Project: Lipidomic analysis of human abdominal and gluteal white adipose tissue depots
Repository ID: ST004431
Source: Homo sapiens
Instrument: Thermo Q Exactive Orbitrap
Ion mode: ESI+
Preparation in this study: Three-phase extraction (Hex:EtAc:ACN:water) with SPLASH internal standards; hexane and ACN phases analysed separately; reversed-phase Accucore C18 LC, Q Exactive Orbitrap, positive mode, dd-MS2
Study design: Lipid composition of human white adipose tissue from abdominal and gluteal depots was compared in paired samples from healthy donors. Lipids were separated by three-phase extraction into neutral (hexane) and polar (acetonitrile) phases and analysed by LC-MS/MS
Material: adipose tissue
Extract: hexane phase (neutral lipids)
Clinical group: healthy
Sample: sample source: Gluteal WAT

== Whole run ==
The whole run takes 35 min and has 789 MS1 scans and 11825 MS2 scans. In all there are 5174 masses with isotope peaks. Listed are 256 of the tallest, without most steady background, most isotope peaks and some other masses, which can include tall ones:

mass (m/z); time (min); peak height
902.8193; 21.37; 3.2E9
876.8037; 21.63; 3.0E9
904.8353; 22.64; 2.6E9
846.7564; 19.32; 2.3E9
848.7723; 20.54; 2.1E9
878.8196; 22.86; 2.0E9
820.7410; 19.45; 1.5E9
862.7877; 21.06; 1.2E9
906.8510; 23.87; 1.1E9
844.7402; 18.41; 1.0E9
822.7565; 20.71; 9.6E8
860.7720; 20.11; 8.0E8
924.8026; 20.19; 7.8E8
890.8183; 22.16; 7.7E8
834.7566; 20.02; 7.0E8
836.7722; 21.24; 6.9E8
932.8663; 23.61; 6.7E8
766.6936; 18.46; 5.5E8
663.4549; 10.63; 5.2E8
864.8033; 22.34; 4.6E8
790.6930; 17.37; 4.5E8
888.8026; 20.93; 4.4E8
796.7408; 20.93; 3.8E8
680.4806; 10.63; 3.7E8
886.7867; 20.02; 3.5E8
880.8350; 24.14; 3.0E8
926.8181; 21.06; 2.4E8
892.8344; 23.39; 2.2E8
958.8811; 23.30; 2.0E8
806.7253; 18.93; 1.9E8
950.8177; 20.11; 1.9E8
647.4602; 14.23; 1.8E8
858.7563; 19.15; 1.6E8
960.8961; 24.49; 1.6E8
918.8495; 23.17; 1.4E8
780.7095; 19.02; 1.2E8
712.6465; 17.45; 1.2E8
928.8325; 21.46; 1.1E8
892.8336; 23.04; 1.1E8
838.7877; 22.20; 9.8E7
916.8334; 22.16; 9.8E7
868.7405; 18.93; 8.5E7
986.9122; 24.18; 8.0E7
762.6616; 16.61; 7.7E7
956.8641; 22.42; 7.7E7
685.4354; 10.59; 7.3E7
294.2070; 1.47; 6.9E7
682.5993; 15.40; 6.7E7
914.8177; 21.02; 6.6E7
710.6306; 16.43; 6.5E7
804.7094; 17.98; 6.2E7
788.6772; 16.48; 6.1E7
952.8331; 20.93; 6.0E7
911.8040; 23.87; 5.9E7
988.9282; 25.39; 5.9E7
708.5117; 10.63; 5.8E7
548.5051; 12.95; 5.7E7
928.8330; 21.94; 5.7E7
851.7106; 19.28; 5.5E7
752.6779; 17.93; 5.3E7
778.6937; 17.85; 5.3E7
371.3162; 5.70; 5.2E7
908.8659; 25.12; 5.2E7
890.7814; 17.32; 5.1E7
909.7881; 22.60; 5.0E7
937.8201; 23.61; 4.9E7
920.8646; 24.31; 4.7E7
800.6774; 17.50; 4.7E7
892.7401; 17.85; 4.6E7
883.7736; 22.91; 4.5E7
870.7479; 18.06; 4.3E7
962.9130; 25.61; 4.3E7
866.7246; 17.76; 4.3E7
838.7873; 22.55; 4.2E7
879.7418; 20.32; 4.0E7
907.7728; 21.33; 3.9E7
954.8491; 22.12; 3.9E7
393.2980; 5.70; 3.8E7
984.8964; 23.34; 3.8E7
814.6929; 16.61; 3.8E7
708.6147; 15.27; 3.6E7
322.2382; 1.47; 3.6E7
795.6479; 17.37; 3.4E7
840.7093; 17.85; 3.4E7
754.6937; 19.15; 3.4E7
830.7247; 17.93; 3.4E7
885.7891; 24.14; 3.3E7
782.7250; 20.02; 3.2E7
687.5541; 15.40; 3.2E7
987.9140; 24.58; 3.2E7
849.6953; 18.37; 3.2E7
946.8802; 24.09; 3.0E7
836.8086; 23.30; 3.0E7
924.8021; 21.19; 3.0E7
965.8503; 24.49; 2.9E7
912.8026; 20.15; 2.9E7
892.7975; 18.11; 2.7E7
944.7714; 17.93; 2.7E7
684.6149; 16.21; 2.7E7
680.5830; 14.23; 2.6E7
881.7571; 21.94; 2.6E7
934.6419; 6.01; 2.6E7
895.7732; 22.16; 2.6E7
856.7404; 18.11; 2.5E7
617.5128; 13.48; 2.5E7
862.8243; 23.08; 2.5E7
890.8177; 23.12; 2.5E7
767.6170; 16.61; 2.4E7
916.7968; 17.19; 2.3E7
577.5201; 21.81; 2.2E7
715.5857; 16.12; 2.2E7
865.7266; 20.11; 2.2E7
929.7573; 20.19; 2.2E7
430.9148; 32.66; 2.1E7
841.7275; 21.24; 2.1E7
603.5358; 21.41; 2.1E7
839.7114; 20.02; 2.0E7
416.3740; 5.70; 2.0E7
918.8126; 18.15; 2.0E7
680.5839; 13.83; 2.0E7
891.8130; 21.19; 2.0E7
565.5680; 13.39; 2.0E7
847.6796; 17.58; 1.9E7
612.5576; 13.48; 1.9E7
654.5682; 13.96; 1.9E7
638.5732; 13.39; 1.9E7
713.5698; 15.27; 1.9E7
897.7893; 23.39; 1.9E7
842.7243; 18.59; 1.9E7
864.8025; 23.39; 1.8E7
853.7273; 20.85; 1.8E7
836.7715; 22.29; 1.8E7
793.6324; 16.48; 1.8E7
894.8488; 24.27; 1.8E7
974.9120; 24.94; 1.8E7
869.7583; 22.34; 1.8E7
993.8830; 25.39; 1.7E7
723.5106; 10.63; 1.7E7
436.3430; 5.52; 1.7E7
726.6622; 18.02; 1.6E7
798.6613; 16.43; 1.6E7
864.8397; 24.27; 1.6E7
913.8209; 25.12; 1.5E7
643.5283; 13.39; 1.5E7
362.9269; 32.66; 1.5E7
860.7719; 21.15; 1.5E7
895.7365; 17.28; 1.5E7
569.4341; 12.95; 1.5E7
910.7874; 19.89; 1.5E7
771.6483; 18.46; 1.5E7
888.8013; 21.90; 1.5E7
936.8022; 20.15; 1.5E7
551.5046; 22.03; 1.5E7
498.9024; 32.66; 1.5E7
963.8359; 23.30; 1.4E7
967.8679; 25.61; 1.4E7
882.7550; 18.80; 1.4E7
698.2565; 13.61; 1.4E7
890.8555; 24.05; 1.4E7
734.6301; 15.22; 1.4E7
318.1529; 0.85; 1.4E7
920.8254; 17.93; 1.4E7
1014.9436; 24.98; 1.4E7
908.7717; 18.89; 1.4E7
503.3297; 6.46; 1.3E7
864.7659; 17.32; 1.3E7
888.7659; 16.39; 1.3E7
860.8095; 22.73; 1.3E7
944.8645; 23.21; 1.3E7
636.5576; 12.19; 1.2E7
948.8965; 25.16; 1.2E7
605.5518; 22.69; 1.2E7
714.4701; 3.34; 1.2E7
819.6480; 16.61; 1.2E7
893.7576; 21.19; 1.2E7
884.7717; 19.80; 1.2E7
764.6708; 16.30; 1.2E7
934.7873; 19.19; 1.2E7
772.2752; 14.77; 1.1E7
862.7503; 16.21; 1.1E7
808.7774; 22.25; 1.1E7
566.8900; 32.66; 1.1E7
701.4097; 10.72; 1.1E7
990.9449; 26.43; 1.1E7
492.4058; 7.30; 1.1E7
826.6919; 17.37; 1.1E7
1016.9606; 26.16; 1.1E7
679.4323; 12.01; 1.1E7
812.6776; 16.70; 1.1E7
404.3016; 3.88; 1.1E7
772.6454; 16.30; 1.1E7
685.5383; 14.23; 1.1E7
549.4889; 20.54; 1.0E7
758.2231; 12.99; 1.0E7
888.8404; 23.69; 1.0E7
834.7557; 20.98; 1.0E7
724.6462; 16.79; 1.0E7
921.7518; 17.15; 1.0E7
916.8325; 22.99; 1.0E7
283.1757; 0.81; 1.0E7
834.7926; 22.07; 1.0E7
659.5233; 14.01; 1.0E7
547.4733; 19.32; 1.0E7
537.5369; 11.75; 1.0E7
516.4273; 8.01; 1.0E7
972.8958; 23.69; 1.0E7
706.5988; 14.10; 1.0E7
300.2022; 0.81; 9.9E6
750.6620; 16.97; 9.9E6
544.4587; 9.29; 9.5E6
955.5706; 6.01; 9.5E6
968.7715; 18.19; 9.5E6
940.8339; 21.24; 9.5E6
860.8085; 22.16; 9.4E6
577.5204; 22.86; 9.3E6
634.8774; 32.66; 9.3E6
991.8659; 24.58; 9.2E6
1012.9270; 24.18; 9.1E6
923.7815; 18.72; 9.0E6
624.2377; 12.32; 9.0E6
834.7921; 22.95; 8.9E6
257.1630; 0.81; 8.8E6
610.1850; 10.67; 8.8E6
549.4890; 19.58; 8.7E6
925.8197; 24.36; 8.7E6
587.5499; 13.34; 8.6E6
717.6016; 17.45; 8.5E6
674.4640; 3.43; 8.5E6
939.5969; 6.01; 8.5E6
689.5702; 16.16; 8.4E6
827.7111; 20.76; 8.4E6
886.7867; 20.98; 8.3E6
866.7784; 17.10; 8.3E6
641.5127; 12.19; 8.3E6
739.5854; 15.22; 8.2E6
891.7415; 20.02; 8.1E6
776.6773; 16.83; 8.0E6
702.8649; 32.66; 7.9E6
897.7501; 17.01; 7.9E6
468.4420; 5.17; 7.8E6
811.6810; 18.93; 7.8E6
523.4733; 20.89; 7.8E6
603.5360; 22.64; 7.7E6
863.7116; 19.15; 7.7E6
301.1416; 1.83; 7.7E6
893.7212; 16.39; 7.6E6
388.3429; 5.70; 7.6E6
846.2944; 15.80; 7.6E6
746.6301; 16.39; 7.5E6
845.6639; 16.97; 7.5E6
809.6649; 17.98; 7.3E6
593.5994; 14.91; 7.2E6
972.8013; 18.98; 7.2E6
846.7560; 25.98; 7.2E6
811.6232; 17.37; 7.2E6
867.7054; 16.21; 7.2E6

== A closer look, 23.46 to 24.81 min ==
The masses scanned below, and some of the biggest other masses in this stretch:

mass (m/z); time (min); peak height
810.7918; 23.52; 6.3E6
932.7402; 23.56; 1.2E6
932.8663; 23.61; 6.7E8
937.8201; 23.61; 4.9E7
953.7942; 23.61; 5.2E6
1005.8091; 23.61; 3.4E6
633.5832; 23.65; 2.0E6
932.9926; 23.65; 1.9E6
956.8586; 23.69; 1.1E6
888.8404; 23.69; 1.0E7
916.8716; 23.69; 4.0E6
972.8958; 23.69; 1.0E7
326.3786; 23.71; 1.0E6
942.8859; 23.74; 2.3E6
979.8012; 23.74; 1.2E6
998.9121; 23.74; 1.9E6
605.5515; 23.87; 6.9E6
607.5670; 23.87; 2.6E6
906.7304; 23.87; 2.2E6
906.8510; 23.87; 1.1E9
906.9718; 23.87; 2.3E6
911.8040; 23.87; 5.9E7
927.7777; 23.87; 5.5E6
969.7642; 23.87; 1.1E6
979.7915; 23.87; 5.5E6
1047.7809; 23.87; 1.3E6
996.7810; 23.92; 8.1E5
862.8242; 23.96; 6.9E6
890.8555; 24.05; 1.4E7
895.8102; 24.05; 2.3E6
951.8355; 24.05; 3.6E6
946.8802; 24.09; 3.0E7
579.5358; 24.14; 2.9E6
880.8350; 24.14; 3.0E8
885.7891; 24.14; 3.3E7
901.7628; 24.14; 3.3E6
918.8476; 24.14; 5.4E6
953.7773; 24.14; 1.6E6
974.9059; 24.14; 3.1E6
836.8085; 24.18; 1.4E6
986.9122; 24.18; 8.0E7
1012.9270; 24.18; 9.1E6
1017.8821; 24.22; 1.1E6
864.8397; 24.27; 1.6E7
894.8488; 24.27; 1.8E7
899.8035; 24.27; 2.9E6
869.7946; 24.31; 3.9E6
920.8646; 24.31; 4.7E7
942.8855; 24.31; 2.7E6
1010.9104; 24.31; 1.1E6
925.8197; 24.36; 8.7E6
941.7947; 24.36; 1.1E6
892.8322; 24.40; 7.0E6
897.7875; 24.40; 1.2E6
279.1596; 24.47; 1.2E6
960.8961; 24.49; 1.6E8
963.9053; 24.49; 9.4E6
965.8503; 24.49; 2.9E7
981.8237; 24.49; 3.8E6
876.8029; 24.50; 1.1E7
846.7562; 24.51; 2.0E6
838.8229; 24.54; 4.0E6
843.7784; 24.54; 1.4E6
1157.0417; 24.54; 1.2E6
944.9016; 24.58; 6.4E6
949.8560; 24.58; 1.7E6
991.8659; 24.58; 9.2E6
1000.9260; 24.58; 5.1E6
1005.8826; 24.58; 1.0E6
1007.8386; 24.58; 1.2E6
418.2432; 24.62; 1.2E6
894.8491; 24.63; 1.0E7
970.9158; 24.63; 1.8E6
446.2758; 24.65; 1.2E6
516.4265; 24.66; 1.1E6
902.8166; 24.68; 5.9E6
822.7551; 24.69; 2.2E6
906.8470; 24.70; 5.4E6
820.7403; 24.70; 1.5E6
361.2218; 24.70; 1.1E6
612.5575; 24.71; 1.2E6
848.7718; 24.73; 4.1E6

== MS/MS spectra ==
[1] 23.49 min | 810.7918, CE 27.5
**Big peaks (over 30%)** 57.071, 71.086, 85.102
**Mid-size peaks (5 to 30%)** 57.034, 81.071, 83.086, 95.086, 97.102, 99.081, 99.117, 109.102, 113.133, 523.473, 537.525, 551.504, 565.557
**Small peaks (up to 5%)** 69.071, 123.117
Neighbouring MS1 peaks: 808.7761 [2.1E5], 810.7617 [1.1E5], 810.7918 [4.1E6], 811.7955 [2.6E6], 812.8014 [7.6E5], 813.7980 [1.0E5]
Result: Ion C51H104NO5+, likely [M+NH4]+ of C51H100O5; structure open. (p = 0.89). Class: Glycerolipids.
Fragment ions:
  565.557 = C37H73O3+
  537.525 = C35H69O3+
  113.133 = C8H17+
  109.102 = C8H13+
  99.117 = C7H15+
  99.081 = C6H11O+
  97.102 = C7H13+
  95.086 = C7H11+
  85.102 = C6H13+
  83.086 = C6H11+
  81.071 = C6H9+
  71.086 = C5H11+
  69.071 = C5H9+
  57.071 = C4H9+
  57.034 = C3H5O+

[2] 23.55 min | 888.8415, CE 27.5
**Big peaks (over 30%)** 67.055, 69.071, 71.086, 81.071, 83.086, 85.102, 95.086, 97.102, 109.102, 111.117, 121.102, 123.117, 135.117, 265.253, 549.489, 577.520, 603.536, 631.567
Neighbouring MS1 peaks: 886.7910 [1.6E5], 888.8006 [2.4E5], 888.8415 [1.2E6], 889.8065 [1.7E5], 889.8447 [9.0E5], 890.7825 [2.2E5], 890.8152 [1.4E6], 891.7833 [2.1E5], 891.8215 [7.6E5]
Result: Ion formula probably C57H110NO5+.
Fragment ions:
  631.567 = C41H75O4+
  603.536 = C39H71O4+
  577.520 = C37H69O4+
  549.489 = C35H65O4+
  265.253 = C18H33O+
  111.117 = C8H15+
  109.102 = C8H13+
  97.102 = C7H13+
  95.086 = C7H11+
  85.102 = C6H13+
  83.086 = C6H11+
  81.071 = C6H9+
  71.086 = C5H11+
  69.071 = C5H9+
  67.055 = C5H7+

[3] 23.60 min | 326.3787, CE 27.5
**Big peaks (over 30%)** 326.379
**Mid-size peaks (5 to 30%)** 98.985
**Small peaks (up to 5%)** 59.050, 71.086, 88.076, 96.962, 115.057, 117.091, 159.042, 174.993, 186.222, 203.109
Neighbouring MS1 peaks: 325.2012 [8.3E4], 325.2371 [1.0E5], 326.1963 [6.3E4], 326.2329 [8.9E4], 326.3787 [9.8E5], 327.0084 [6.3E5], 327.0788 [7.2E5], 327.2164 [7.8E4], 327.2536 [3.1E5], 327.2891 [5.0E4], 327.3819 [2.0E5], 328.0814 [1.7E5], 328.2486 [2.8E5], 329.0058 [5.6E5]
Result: Ion formula probably C22H48N+.

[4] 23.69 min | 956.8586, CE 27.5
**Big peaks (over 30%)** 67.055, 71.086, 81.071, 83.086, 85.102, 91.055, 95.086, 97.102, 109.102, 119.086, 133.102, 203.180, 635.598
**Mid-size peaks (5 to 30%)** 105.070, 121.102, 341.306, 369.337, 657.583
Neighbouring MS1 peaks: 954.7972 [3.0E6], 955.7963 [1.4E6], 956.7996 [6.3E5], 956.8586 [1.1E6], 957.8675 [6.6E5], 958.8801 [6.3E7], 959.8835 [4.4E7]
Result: Small ions: 133.102 C10H13+, 119.086 C9H11+, 109.102 C8H13+, 105.070 C8H9+, 97.102 C7H13+, 95.086 C7H11+, 91.055 C7H7+, 85.102 C6H13+, 83.086 C6H11+, 81.071 C6H9+, 71.086 C5H11+, 67.055 C5H7+. Often a marker: 91.055 (benzyl or tropylium); isomers are possible.

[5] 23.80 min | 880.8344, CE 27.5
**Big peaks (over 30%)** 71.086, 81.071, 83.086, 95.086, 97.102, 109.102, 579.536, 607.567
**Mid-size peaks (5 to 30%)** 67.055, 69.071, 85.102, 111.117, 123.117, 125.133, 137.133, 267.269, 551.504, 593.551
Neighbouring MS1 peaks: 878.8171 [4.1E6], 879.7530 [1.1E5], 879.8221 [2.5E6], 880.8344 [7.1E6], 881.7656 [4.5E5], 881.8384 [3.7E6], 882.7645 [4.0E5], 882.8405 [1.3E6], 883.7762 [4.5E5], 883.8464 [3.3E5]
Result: Level 3: TG 52:0 | C55H106O6 | [M+NH4]+.
Fragment ions:
  593.551 = C38H73O4+
  579.536 = C37H71O4+
  551.504 = C35H67O4+
  267.269 = C18H35O+
  125.133 = C9H17+
  111.117 = C8H15+
  109.102 = C8H13+
  97.102 = C7H13+
  95.086 = C7H11+
  85.102 = C6H13+
  83.086 = C6H11+
  81.071 = C6H9+
  71.086 = C5H11+
  69.071 = C5H9+
  67.055 = C5H7+

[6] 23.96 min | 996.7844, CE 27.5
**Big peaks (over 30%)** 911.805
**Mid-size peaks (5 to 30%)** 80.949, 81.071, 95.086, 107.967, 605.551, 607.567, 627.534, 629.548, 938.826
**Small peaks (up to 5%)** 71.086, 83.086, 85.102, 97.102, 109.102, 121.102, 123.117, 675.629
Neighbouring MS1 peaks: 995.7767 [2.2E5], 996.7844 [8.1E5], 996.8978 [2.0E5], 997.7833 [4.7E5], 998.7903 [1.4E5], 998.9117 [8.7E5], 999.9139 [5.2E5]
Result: Small ions: 95.086 C7H11+, 81.071 C6H9+.

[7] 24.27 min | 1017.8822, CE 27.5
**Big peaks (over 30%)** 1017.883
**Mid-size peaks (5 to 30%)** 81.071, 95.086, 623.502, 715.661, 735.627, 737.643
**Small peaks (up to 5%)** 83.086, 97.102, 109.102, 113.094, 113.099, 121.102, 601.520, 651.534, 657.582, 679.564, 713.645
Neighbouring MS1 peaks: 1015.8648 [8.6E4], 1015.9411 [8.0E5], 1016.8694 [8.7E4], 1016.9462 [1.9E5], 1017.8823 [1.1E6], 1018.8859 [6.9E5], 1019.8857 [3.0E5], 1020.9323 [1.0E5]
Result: The ion is C65H118NaO6+. (p = 0.97). Class: Glycerolipids. This ion alone may not settle the call.
Fragment ions:
  1017.883 = precursor
  737.643 = C47H86NaO4+
  657.582 = C41H78NaO4+
  651.534 = C41H72NaO4+
  623.502 = C39H68NaO4+
  601.520 = C37H70NaO4+
  109.102 = C8H13+
  97.102 = C7H13+
  95.086 = C7H11+
  83.086 = C6H11+
  81.071 = C6H9+

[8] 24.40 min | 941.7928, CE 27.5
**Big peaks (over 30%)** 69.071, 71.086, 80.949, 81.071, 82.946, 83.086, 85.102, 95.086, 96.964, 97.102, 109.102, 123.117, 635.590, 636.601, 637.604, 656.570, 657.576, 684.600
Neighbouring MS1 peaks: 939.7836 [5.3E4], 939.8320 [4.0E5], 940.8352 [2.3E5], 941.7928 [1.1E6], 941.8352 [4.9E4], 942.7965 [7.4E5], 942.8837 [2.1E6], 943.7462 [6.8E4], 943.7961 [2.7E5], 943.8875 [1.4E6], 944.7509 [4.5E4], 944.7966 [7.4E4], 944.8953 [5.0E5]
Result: Ion formula probably C58H110KO6+.
Fragment ions:
  635.590 = C43H80K+
  109.102 = C8H13+
  97.102 = C7H13+
  95.086 = C7H11+
  85.102 = C6H13+
  83.086 = C6H11+
  81.071 = C6H9+
  71.086 = C5H11+
  69.071 = C5H9+

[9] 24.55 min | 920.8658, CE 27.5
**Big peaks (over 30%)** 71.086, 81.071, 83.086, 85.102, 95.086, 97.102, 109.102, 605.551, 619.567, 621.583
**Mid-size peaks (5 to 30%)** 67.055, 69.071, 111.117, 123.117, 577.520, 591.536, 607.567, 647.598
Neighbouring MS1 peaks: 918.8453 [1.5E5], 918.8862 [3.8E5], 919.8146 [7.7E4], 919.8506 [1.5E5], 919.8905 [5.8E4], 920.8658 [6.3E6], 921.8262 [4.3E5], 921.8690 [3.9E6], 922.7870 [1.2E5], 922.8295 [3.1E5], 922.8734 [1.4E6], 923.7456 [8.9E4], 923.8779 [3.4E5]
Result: Comes out with scan 8, and together they fit one molecule, C58H110O6, as [M+K]+ there and [M+NH4]+ here. Level 3: TG 55:1 | C58H110O6 | [M+NH4]+.
Fragment ions:
  647.598 = C42H79O4+
  621.583 = C40H77O4+
  619.567 = C40H75O4+
  607.567 = C39H75O4+
  605.551 = C39H73O4+
  591.536 = C38H71O4+
  577.520 = C37H69O4+
  111.117 = C8H15+
  109.102 = C8H13+
  97.102 = C7H13+
  95.086 = C7H11+
  85.102 = C6H13+
  83.086 = C6H11+
  81.071 = C6H9+
  71.086 = C5H11+
  69.071 = C5H9+
  67.055 = C5H7+

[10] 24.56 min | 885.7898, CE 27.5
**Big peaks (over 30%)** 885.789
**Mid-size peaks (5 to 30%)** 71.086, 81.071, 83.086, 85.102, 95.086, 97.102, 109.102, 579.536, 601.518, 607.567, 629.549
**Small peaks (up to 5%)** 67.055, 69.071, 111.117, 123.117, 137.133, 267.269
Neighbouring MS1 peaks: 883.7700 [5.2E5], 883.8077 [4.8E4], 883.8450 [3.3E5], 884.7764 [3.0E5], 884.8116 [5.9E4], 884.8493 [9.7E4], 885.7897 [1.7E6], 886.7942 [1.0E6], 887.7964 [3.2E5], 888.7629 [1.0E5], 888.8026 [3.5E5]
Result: This mass peaks at the same time as that of scan 5, and together they fit one molecule, C55H106O6, as [M+NH4]+ there and [M+Na]+ here. So this ion is probably C55H106NaO6+.
Fragment ions:
  885.789 = precursor
  629.549 = C39H74NaO4+
  601.518 = C37H70NaO4+
  267.269 = C18H35O+
  111.117 = C8H15+
  109.102 = C8H13+
  97.102 = C7H13+
  95.086 = C7H11+
  85.102 = C6H13+
  83.086 = C6H11+
  81.071 = C6H9+
  71.086 = C5H11+
  69.071 = C5H9+
  67.055 = C5H7+

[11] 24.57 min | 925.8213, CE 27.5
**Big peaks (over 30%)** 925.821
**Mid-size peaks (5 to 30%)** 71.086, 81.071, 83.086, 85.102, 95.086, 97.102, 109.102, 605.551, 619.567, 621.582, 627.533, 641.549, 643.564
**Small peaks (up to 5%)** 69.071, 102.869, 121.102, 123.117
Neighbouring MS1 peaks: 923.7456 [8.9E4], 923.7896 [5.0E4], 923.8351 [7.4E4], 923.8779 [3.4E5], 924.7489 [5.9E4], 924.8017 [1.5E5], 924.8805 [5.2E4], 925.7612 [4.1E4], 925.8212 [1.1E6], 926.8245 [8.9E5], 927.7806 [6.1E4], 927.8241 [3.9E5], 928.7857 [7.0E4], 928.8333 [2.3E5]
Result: Comes out with scan 9, and together they fit one molecule, C58H110O6, as [M+NH4]+ there and [M+Na]+ here. So this ion is probably C58H110NaO6+.
Fragment ions:
  925.821 = precursor
  641.549 = C40H74NaO4+
  627.533 = C39H72NaO4+
  621.582 = C38H78NaO4+
  109.102 = C8H13+
  97.102 = C7H13+
  95.086 = C7H11+
  85.102 = C6H13+
  83.086 = C6H11+
  81.071 = C6H9+
  71.086 = C5H11+
  69.071 = C5H9+

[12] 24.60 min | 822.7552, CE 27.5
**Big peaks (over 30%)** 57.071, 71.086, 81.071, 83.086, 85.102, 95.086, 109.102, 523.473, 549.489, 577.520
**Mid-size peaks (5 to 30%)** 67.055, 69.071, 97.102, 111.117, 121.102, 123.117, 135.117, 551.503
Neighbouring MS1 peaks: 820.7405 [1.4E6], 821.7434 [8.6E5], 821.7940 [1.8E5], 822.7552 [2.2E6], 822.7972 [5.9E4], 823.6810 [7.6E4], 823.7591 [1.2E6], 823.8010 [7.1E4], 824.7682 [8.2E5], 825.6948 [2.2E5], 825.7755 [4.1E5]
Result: Level 3: TG 48:1 | C51H96O6 | [M+NH4]+. Only the total of carbons and double bonds is known.
Fragment ions:
  549.489 = C35H65O4+
  523.473 = C33H63O4+
  111.117 = C8H15+
  109.102 = C8H13+
  97.102 = C7H13+
  95.086 = C7H11+
  85.102 = C6H13+
  83.086 = C6H11+
  81.071 = C6H9+
  71.086 = C5H11+
  69.071 = C5H9+
  67.055 = C5H7+
  57.071 = C4H9+

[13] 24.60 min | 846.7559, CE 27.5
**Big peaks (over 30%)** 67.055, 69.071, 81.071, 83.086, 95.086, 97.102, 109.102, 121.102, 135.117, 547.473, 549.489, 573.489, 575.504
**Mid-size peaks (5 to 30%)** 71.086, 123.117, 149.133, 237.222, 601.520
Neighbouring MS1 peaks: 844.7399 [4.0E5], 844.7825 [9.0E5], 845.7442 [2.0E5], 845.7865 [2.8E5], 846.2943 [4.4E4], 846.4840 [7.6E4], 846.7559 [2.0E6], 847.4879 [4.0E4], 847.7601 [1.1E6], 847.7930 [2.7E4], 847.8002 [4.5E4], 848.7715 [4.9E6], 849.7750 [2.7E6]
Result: triacylglycerol; TG 50:3; C53H96O6; [M+NH4]+.
Fragment ions:
  575.504 = C37H67O4+
  573.489 = C37H65O4+
  549.489 = C35H65O4+
  547.473 = C35H63O4+
  237.222 = C16H29O+
  109.102 = C8H13+
  97.102 = C7H13+
  95.086 = C7H11+
  83.086 = C6H11+
  81.071 = C6H9+
  71.086 = C5H11+
  69.071 = C5H9+
  67.055 = C5H7+

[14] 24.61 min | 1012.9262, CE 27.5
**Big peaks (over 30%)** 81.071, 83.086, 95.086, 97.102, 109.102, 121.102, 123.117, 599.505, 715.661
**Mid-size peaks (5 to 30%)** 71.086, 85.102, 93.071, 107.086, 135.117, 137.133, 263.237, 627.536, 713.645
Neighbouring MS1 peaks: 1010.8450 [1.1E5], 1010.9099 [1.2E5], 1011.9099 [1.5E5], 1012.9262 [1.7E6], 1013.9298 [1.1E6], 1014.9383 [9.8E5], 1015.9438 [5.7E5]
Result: triacylglycerol; TG 62:4; C65H118O6; [M+NH4]+.
Fragment ions:
  715.661 = C47H87O4+
  713.645 = C47H85O4+
  627.536 = C41H71O4+
  599.505 = C39H67O4+
  263.237 = C18H31O+
  109.102 = C8H13+
  107.086 = C8H11+
  97.102 = C7H13+
  95.086 = C7H11+
  93.071 = C7H9+
  85.102 = C6H13+
  83.086 = C6H11+
  81.071 = C6H9+
  71.086 = C5H11+

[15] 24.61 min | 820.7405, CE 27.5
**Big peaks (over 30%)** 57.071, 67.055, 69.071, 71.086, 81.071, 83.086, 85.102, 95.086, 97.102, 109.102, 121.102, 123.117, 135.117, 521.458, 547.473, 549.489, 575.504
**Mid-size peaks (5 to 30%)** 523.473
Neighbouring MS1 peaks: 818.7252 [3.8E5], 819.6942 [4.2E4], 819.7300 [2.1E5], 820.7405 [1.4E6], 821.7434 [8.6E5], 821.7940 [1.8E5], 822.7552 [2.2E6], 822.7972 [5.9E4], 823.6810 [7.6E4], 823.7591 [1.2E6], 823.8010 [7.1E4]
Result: Level 3: TG 48:2 | C51H94O6 | [M+NH4]+.
Fragment ions:
  549.489 = C35H65O4+
  547.473 = C35H63O4+
  523.473 = C33H63O4+
  521.458 = C33H61O4+
  109.102 = C8H13+
  97.102 = C7H13+
  95.086 = C7H11+
  85.102 = C6H13+
  83.086 = C6H11+
  81.071 = C6H9+
  71.086 = C5H11+
  69.071 = C5H9+
  67.055 = C5H7+
  57.071 = C4H9+

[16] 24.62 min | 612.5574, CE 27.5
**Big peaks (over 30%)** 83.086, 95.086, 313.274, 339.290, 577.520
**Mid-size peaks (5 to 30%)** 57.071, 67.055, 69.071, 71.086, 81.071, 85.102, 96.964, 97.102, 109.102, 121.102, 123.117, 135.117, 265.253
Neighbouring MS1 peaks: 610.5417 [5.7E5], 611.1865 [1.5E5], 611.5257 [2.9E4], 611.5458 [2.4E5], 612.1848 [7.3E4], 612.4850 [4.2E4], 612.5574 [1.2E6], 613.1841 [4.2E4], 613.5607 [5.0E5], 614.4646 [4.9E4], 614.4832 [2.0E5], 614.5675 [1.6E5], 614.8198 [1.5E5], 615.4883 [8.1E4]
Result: Fragments are those of a diacylglycerol. Mass fits DG 16:0_18:1, C37H70O5, as [M+NH4]+.
Fragment ions:
  577.520 = C37H69O4+ (H2O + NH3 lost)
  339.290 = C21H39O3+
  313.274 = C19H37O3+
  265.253 = C18H33O+
  109.102 = C8H13+
  97.102 = C7H13+
  95.086 = C7H11+
  85.102 = C6H13+
  83.086 = C6H11+
  81.071 = C6H9+
  71.086 = C5H11+
  69.071 = C5H9+
  67.055 = C5H7+
  57.071 = C4H9+

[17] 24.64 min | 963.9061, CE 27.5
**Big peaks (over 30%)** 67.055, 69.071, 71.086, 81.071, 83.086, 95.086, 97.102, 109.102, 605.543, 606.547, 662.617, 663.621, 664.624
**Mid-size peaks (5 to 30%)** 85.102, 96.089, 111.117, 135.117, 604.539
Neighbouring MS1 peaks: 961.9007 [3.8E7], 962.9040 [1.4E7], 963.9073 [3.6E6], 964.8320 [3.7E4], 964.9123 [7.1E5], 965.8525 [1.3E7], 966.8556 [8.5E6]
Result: The ion is C60H119N2O6+. This ion alone may not settle the call. (p = 0.97).
Fragment ions:
  606.547 = C38H72NO4+
  605.543 = C38H71NO4+•
  111.117 = C8H15+
  109.102 = C8H13+
  97.102 = C7H13+
  95.086 = C7H11+
  85.102 = C6H13+
  83.086 = C6H11+
  81.071 = C6H9+
  71.086 = C5H11+
  69.071 = C5H9+
  67.055 = C5H7+

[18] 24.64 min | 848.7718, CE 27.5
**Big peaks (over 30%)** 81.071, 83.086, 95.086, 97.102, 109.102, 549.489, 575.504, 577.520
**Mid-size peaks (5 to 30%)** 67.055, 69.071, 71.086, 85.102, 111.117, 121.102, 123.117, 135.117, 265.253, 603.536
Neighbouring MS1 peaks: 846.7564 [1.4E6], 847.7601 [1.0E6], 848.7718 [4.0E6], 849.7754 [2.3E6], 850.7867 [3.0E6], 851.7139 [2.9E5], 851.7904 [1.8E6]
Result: Level 3: TG 50:2 | C53H98O6 | [M+NH4]+.
Fragment ions:
  603.536 = C39H71O4+
  575.504 = C37H67O4+
  549.489 = C35H65O4+
  265.253 = C18H33O+
  111.117 = C8H15+
  109.102 = C8H13+
  97.102 = C7H13+
  95.086 = C7H11+
  85.102 = C6H13+
  83.086 = C6H11+
  81.071 = C6H9+
  71.086 = C5H11+
  69.071 = C5H9+
  67.055 = C5H7+

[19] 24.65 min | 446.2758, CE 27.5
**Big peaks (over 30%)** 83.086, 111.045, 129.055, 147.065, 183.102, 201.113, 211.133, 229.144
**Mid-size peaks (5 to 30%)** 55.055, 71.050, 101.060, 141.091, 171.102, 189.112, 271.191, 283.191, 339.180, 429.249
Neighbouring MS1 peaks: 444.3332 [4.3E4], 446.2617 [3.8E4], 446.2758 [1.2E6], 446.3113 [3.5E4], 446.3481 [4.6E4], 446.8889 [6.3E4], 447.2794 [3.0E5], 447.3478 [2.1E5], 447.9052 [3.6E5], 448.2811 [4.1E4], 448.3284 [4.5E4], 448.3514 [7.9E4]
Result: Ion C22H40NO8+, likely [M+NH4]+ of C22H36O8; structure open. (p = 0.92).
Candidates for C22H36O8 [M+NH4]+, with the chance of each:
  O=C1CCCCC(=O)OCCCCOC(=O)CCCCC(=O)OCCCCCCO1 (in silico) (0.09)
  CC1(C)COC(=O)CCCCC(=O)OCC(C)(C)COC(=O)CCCCC(=O)OC1 (0.04)
  O=C1CCCCCCC(=O)OCCCCOC(=O)CCCCC(=O)OCCCCO1 (in silico) (0.03)
  none of these (0.84)
Fragment ions:
  429.249 = C22H37O8+ (NH3 lost)
  283.191 = C16H27O4+
  271.191 = C15H27O4+
  229.144 = C12H21O4+
  211.133 = C12H19O3+
  201.113 = C10H17O4+
  189.112 = C9H17O4+
  183.102 = C10H15O3+
  171.102 = C9H15O3+
  147.065 = C6H11O4+
  141.091 = C8H13O2+
  129.055 = C6H9O3+
  111.045 = C6H7O2+
  101.060 = C5H9O2+
  83.086 = C6H11+
  71.050 = C4H7O+
  55.055 = C4H7+

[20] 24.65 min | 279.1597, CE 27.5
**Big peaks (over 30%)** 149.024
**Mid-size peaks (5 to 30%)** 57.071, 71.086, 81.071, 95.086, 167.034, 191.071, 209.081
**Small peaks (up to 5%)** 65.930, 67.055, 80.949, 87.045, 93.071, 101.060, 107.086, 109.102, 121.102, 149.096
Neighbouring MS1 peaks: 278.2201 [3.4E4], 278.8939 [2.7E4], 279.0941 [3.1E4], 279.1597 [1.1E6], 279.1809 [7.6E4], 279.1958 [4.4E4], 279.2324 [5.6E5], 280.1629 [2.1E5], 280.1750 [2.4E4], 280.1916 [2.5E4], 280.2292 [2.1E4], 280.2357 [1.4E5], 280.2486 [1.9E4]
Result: Ion C16H23O4+, likely [M+H]+ of C16H22O4; structure open. (p = 0.97). Class: Benzene and substituted derivatives.
Candidates for C16H22O4 [M+H]+, with the chance of each:
  2-O-pentan-2-yl 1-O-propyl benzene-1,2-dicarboxylate, CCCOC(=O)c1ccccc1C(=O)OC(C)CCC (0.06)
  Dibutyl phthalate, CCCCOC(=O)c1ccccc1C(=O)OCCCC (0.04)
  Diisobutyl phthalate, CC(C)COC(=O)c1ccccc1C(=O)OCC(C)C (0.03)
  none of these (0.87)
Fragment ions:
  209.081 = C11H13O4+ (C5H10 lost)
  191.071 = C11H11O3+ (C5H12O lost)
  167.034 = C8H7O4+
  149.024 = C8H5O3+
  107.086 = C8H11+
  101.060 = C5H9O2+
  95.086 = C7H11+
  81.071 = C6H9+
  71.086 = C5H11+
  57.071 = C4H9+

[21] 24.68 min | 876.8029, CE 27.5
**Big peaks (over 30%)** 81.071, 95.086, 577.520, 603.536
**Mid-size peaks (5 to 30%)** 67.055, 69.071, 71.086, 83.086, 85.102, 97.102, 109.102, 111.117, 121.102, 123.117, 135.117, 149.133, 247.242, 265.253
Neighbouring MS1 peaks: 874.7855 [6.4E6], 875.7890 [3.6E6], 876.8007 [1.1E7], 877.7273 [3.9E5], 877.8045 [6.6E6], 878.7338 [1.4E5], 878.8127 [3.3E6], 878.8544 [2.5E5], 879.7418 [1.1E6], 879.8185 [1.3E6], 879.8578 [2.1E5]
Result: triacylglycerol; TG 52:2; C55H102O6; [M+NH4]+. Sum composition; the individual chains are not resolved.
Fragment ions:
  603.536 = C39H71O4+
  577.520 = C37H69O4+
  265.253 = C18H33O+
  247.242 = C18H31+
  111.117 = C8H15+
  109.102 = C8H13+
  97.102 = C7H13+
  95.086 = C7H11+
  85.102 = C6H13+
  83.086 = C6H11+
  81.071 = C6H9+
  71.086 = C5H11+
  69.071 = C5H9+
  67.055 = C5H7+

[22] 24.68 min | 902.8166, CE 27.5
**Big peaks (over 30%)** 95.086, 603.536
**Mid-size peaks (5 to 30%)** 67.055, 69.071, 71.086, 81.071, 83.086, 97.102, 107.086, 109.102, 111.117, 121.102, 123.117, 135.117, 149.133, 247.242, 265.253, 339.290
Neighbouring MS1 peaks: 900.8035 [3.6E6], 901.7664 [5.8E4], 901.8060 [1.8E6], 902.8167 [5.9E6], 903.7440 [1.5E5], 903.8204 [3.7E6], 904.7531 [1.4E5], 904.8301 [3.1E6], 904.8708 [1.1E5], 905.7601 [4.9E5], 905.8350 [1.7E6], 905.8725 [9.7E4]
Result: The ion is C55H109NNaO6+. This ion alone may not settle the call. (p = 0.98).
Fragment ions:
  603.536 = C37H72NaO4+
  339.290 = C19H40NaO3+
  111.117 = C8H15+
  109.102 = C8H13+
  107.086 = C8H11+
  97.102 = C7H13+
  95.086 = C7H11+
  83.086 = C6H11+
  81.071 = C6H9+
  71.086 = C5H11+
  69.071 = C5H9+
  67.055 = C5H7+

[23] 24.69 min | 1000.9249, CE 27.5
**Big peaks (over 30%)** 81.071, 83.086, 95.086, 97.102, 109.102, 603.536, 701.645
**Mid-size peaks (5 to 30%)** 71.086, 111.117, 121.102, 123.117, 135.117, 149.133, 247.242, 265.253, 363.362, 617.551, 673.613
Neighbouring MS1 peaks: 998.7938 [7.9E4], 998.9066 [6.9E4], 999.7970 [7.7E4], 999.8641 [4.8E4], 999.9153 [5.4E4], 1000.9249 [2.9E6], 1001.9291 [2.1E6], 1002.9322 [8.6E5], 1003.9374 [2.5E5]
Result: Level 3: TG 61:3 | C64H118O6 | [M+NH4]+.
Fragment ions:
  617.551 = C40H73O4+
  603.536 = C39H71O4+
  247.242 = C18H31+
  111.117 = C8H15+
  109.102 = C8H13+
  97.102 = C7H13+
  95.086 = C7H11+
  83.086 = C6H11+
  81.071 = C6H9+
  71.086 = C5H11+

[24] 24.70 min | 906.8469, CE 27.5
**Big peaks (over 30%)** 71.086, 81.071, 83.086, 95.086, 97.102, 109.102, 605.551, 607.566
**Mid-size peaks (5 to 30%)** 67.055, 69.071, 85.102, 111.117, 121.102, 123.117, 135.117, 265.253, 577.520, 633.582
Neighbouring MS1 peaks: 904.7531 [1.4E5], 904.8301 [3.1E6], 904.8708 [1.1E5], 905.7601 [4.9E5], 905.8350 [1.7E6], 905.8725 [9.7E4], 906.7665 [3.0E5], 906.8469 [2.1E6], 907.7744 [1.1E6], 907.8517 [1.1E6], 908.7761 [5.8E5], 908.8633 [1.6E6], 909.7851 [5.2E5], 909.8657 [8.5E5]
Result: triacylglycerol; TG 54:1; C57H108O6; [M+NH4]+.
Fragment ions:
  111.117 = C8H15+
  109.102 = C8H13+
  97.102 = C7H13+
  95.086 = C7H11+
  85.102 = C6H13+
  83.086 = C6H11+
  81.071 = C6H9+
  71.086 = C5H11+
  69.071 = C5H9+
  67.055 = C5H7+

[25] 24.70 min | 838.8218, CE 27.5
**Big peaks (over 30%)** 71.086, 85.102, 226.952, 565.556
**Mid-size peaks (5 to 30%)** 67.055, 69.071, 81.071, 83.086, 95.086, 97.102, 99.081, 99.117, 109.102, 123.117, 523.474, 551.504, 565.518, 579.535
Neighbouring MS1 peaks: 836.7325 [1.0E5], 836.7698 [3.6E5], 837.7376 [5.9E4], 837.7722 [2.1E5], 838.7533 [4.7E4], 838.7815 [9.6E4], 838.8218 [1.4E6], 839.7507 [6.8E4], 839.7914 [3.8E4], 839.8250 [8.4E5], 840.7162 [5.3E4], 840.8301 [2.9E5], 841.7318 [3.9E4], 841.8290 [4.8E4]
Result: Ion formula probably C53H108NO5+.
Fragment ions:
  109.102 = C8H13+
  99.117 = C7H15+
  99.081 = C6H11O+
  97.102 = C7H13+
  95.086 = C7H11+
  85.102 = C6H13+
  83.086 = C6H11+
  81.071 = C6H9+
  71.086 = C5H11+
  69.071 = C5H9+
  67.055 = C5H7+

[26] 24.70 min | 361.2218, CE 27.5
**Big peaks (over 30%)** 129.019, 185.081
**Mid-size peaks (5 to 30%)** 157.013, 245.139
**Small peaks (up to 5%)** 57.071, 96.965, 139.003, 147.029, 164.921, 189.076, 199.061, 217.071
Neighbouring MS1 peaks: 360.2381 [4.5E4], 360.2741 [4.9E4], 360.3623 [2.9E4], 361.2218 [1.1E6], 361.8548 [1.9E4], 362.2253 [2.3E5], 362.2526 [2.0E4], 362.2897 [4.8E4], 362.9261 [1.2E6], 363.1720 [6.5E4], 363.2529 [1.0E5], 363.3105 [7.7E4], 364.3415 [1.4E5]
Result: Neutral formula C18H32O7 ([M+H]+); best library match Tributyl citrate, SMILES CCCCOC(=O)CC(O)(CC(=O)OCCCC)C(=O)OCCCC. Belongs to Carboxylic acids and derivatives.
Fragment ions:
  185.081 = C9H13O4+
  157.013 = C6H5O5+
  129.019 = C5H5O4+
  57.071 = C4H9+

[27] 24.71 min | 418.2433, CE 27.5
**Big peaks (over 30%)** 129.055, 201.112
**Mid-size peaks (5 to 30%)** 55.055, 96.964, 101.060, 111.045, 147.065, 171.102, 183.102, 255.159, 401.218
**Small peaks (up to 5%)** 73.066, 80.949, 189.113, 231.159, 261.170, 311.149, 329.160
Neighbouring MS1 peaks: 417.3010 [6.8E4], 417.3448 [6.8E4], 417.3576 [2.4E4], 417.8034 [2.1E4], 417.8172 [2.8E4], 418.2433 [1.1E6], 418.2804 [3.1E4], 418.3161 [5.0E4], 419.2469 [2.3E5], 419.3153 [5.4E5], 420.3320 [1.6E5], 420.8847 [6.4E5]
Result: The ion is C20H36NO8+. (p = 1.00).
Fragment ions:
  401.218 = C20H33O8+ (NH3 lost)
  255.159 = C14H23O4+
  201.112 = C10H17O4+
  189.113 = C9H17O4+
  183.102 = C10H15O3+
  171.102 = C9H15O3+
  147.065 = C6H11O4+
  129.055 = C6H9O3+
  111.045 = C6H7O2+
  101.060 = C5H9O2+
  55.055 = C4H7+

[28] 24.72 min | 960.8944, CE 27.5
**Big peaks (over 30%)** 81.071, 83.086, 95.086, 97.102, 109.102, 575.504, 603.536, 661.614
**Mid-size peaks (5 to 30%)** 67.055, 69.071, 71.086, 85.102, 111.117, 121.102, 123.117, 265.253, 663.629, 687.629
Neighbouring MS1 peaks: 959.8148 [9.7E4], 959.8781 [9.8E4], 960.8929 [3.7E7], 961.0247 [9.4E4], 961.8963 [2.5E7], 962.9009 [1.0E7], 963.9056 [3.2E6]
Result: Level 3: TG 58:2 | C61H114O6 | [M+NH4]+.
Fragment ions:
  661.614 = C43H81O4+
  603.536 = C39H71O4+
  575.504 = C37H67O4+
  111.117 = C8H15+
  109.102 = C8H13+
  97.102 = C7H13+
  95.086 = C7H11+
  85.102 = C6H13+
  83.086 = C6H11+
  81.071 = C6H9+
  71.086 = C5H11+
  69.071 = C5H9+
  67.055 = C5H7+

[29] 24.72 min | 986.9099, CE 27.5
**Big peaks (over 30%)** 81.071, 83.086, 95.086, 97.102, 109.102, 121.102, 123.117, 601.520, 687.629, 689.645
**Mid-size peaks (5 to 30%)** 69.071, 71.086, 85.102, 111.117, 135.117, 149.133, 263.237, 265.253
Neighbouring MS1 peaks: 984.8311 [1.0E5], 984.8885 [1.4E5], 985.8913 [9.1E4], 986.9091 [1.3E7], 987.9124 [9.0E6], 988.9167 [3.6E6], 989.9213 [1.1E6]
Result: Lipid: TG 60:3 (C63H116O6, [M+NH4]+).
Fragment ions:
  601.520 = C39H69O4+
  111.117 = C8H15+
  109.102 = C8H13+
  97.102 = C7H13+
  95.086 = C7H11+
  85.102 = C6H13+
  83.086 = C6H11+
  81.071 = C6H9+
  71.086 = C5H11+
  69.071 = C5H9+

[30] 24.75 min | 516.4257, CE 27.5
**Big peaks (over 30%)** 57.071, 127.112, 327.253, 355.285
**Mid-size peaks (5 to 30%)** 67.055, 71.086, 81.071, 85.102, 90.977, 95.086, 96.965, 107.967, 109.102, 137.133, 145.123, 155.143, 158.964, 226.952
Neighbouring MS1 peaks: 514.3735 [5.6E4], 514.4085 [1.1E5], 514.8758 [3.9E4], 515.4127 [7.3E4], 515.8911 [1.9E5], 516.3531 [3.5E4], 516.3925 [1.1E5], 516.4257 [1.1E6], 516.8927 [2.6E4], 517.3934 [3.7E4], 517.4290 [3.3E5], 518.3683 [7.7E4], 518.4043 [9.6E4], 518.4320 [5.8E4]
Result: Ion C29H58NO6+, likely [M+NH4]+ of C29H54O6; structure open. (p = 0.98). Class: Glycerolipids.
Fragment ions:
  355.285 = C21H39O4+
  155.143 = C10H19O+
  145.123 = C8H17O2+
  127.112 = C8H15O+
  109.102 = C8H13+
  95.086 = C7H11+
  85.102 = C6H13+
  81.071 = C6H9+
  71.086 = C5H11+
  67.055 = C5H7+
  57.071 = C4H9+

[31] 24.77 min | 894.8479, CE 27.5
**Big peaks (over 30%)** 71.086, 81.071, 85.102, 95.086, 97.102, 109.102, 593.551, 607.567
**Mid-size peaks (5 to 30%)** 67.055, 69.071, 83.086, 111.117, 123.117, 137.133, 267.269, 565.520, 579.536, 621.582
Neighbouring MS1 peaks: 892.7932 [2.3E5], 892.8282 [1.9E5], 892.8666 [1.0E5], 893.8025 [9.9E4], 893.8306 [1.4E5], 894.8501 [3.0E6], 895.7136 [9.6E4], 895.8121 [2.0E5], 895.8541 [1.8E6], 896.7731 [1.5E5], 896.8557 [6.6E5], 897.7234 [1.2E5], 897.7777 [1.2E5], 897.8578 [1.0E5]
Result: [M+NH4]+ of TG 53:0, C56H108O6 (rule-based lipid annotation). Only the total of carbons and double bonds is known.
Fragment ions:
  607.567 = C39H75O4+
  593.551 = C38H73O4+
  579.536 = C37H71O4+
  565.520 = C36H69O4+
  267.269 = C18H35O+
  111.117 = C8H15+
  109.102 = C8H13+
  97.102 = C7H13+
  95.086 = C7H11+
  85.102 = C6H13+
  83.086 = C6H11+
  81.071 = C6H9+
  71.086 = C5H11+
  69.071 = C5H9+
  67.055 = C5H7+

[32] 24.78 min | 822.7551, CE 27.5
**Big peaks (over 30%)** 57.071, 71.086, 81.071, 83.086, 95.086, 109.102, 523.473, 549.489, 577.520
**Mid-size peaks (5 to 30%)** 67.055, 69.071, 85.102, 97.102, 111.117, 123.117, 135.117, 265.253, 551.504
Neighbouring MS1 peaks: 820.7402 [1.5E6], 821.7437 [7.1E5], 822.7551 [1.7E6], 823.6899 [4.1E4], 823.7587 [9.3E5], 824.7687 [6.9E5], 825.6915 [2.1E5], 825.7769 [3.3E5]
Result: Lipid: TG 48:1 (C51H96O6, [M+NH4]+).
Fragment ions:
  577.520 = C37H69O4+
  549.489 = C35H65O4+
  523.473 = C33H63O4+
  265.253 = C18H33O+
  111.117 = C8H15+
  109.102 = C8H13+
  97.102 = C7H13+
  95.086 = C7H11+
  85.102 = C6H13+
  83.086 = C6H11+
  81.071 = C6H9+
  71.086 = C5H11+
  69.071 = C5H9+
  67.055 = C5H7+
  57.071 = C4H9+

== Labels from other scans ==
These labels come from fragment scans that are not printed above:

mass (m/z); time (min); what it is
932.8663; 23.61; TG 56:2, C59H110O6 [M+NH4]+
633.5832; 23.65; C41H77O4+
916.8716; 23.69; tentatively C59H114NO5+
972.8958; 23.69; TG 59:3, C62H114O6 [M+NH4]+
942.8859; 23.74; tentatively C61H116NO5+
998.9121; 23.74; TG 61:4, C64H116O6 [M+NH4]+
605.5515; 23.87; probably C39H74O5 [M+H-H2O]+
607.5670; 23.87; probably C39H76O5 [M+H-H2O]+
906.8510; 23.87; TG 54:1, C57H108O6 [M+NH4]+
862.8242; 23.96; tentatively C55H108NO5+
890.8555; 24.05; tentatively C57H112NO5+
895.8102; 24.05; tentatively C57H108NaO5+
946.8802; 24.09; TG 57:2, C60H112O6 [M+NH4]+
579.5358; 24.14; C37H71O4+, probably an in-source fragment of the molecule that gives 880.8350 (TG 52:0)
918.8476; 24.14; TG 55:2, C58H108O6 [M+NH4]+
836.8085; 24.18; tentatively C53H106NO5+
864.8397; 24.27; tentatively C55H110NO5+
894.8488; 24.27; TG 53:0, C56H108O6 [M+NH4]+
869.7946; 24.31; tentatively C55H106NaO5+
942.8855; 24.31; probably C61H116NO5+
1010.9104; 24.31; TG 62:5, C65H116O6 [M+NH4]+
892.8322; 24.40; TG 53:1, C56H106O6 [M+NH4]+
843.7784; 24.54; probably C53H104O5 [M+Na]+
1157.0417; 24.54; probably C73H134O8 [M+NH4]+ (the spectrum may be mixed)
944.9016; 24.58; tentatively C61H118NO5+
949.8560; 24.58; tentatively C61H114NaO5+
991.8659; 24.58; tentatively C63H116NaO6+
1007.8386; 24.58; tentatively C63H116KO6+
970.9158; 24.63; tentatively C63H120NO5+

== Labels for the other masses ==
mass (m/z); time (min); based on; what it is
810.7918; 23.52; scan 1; probably C51H100O5 [M+NH4]+
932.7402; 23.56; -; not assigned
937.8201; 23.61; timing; probably [M+Na]+ of the molecule that gives 932.8663 (TG 56:2)
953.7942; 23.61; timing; probably [M+K]+ of the molecule that gives 932.8663 (TG 56:2)
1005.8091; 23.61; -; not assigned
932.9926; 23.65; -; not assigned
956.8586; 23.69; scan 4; not assigned
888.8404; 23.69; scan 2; tentatively C57H110NO5+
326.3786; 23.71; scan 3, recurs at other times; tentatively C22H48N+ (perhaps background, or a peak's tail)
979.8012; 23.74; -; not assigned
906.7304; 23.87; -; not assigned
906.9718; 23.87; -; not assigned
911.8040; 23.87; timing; probably [M+Na]+ of the molecule that gives 906.8510 (TG 54:1)
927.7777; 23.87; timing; probably [M+K]+ of the molecule that gives 906.8510 (TG 54:1)
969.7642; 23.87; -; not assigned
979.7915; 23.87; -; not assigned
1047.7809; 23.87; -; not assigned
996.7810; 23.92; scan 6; not assigned
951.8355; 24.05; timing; probably [M+Na]+ of the molecule that gives 946.8802 (TG 57:2)
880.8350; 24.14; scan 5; TG 52:0, C55H106O6 [M+NH4]+
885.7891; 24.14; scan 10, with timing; probably [M+Na]+ of the molecule that gives 880.8350 (TG 52:0)
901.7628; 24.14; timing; probably [M+K]+ of the molecule that gives 880.8350 (TG 52:0)
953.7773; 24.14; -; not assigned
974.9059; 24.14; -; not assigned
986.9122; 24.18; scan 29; TG 60:3, C63H116O6 [M+NH4]+
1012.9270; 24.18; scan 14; TG 62:4, C65H118O6 [M+NH4]+
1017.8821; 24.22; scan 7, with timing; probably [M+Na]+ of the molecule that gives 1012.9270 (TG 62:4)
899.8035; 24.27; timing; probably [M+Na]+ of the molecule that gives 894.8488 (TG 53:0)
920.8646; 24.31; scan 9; TG 55:1, C58H110O6 [M+NH4]+
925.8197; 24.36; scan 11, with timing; probably [M+Na]+ of the molecule that gives 920.8646 (TG 55:1)
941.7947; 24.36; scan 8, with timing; probably [M+K]+ of the molecule that gives 920.8646 (TG 55:1)
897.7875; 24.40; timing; probably [M+Na]+ of the molecule that gives 892.8322 (TG 53:1)
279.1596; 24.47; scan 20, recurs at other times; probably C16H22O4 [M+H]+ (perhaps background, or a peak's tail)
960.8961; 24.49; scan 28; TG 58:2, C61H114O6 [M+NH4]+
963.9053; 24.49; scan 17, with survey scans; probably an isotope peak of 960.8961, and not the ion that its scan alone suggests
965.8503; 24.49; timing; probably [M+Na]+ of the molecule that gives 960.8961 (TG 58:2)
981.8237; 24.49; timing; probably [M+K]+ of the molecule that gives 960.8961 (TG 58:2)
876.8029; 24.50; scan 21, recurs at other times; TG 52:2, C55H102O6 [M+NH4]+ (perhaps background, or a peak's tail)
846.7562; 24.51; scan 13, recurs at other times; TG 50:3, C53H96O6 [M+NH4]+ (perhaps background, or a peak's tail)
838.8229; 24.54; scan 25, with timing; probably [M+NH4]+ of the molecule that gives 843.7784 (C53H104O5)
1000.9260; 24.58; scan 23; TG 61:3, C64H118O6 [M+NH4]+
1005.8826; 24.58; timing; probably [M+Na]+ of the molecule that gives 1000.9260 (TG 61:3)
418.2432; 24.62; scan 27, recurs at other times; C20H36NO8+ (perhaps background, or a peak's tail)
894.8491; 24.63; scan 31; TG 53:0, C56H108O6 [M+NH4]+
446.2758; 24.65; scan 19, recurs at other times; probably C22H36O8 [M+NH4]+ (perhaps background, or a peak's tail)
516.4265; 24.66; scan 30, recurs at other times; probably C29H54O6 [M+NH4]+ (perhaps background, or a peak's tail)
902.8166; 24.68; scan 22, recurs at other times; probably C55H109NNaO6+ (perhaps background, or a peak's tail)
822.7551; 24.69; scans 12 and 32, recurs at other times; TG 48:1, C51H96O6 [M+NH4]+ (perhaps background, or a peak's tail)
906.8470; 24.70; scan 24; TG 54:1, C57H108O6 [M+NH4]+
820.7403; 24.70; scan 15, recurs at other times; TG 48:2, C51H94O6 [M+NH4]+ (perhaps background, or a peak's tail)
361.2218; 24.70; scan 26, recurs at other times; putatively Tributyl citrate, C18H32O7 [M+H]+, usually a lab contaminant (perhaps background, or a peak's tail)
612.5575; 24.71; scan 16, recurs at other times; DG 16:0_18:1, C37H70O5 [M+NH4]+ (perhaps background, or a peak's tail)
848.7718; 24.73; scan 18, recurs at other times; TG 50:2, C53H98O6 [M+NH4]+ (perhaps background, or a peak's tail)

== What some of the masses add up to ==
- At 23.61 min, 3 masses probably come from one molecule, TG 56:2 (C59H110O6): 932.8663 [M+NH4]+, 937.8201 [M+Na]+ and 953.7942 [M+K]+.
- At 23.87 min, 3 masses probably come from one molecule, TG 54:1 (C57H108O6): 906.8510 [M+NH4]+, 911.8040 [M+Na]+ and 927.7777 [M+K]+.
- At 24.09 min, 2 masses probably come from one molecule, TG 57:2 (C60H112O6): 946.8802 [M+NH4]+ and 951.8355 [M+Na]+.
- At 24.14 min, 4 masses probably come from one molecule, TG 52:0 (C55H106O6): 880.8350 [M+NH4]+, 885.7891 [M+Na]+, 901.7628 [M+K]+ and 579.5358 fragment.
- At 24.18 min, 2 masses probably come from one molecule, TG 62:4 (C65H118O6): 1012.9270 [M+NH4]+ and 1017.8821 [M+Na]+.
- At 24.27 min, 2 masses probably come from one molecule, TG 53:0 (C56H108O6): 894.8488 [M+NH4]+ and 899.8035 [M+Na]+.
- At 24.31 min, 3 masses probably come from one molecule, TG 55:1 (C58H110O6): 920.8646 [M+NH4]+, 925.8197 [M+Na]+ and 941.7947 [M+K]+.
- At 24.40 min, 2 masses probably come from one molecule, TG 53:1 (C56H106O6): 892.8322 [M+NH4]+ and 897.7875 [M+Na]+.
- At 24.49 min, 3 masses probably come from one molecule, TG 58:2 (C61H114O6): 960.8961 [M+NH4]+, 965.8503 [M+Na]+ and 981.8237 [M+K]+.
- At 24.54 min, 2 masses probably come from one molecule, C53H104O5: 843.7784 [M+Na]+ and 838.8229 [M+NH4]+.
- At 24.58 min, 2 masses probably come from one molecule, TG 61:3 (C64H118O6): 1000.9260 [M+NH4]+ and 1005.8826 [M+Na]+.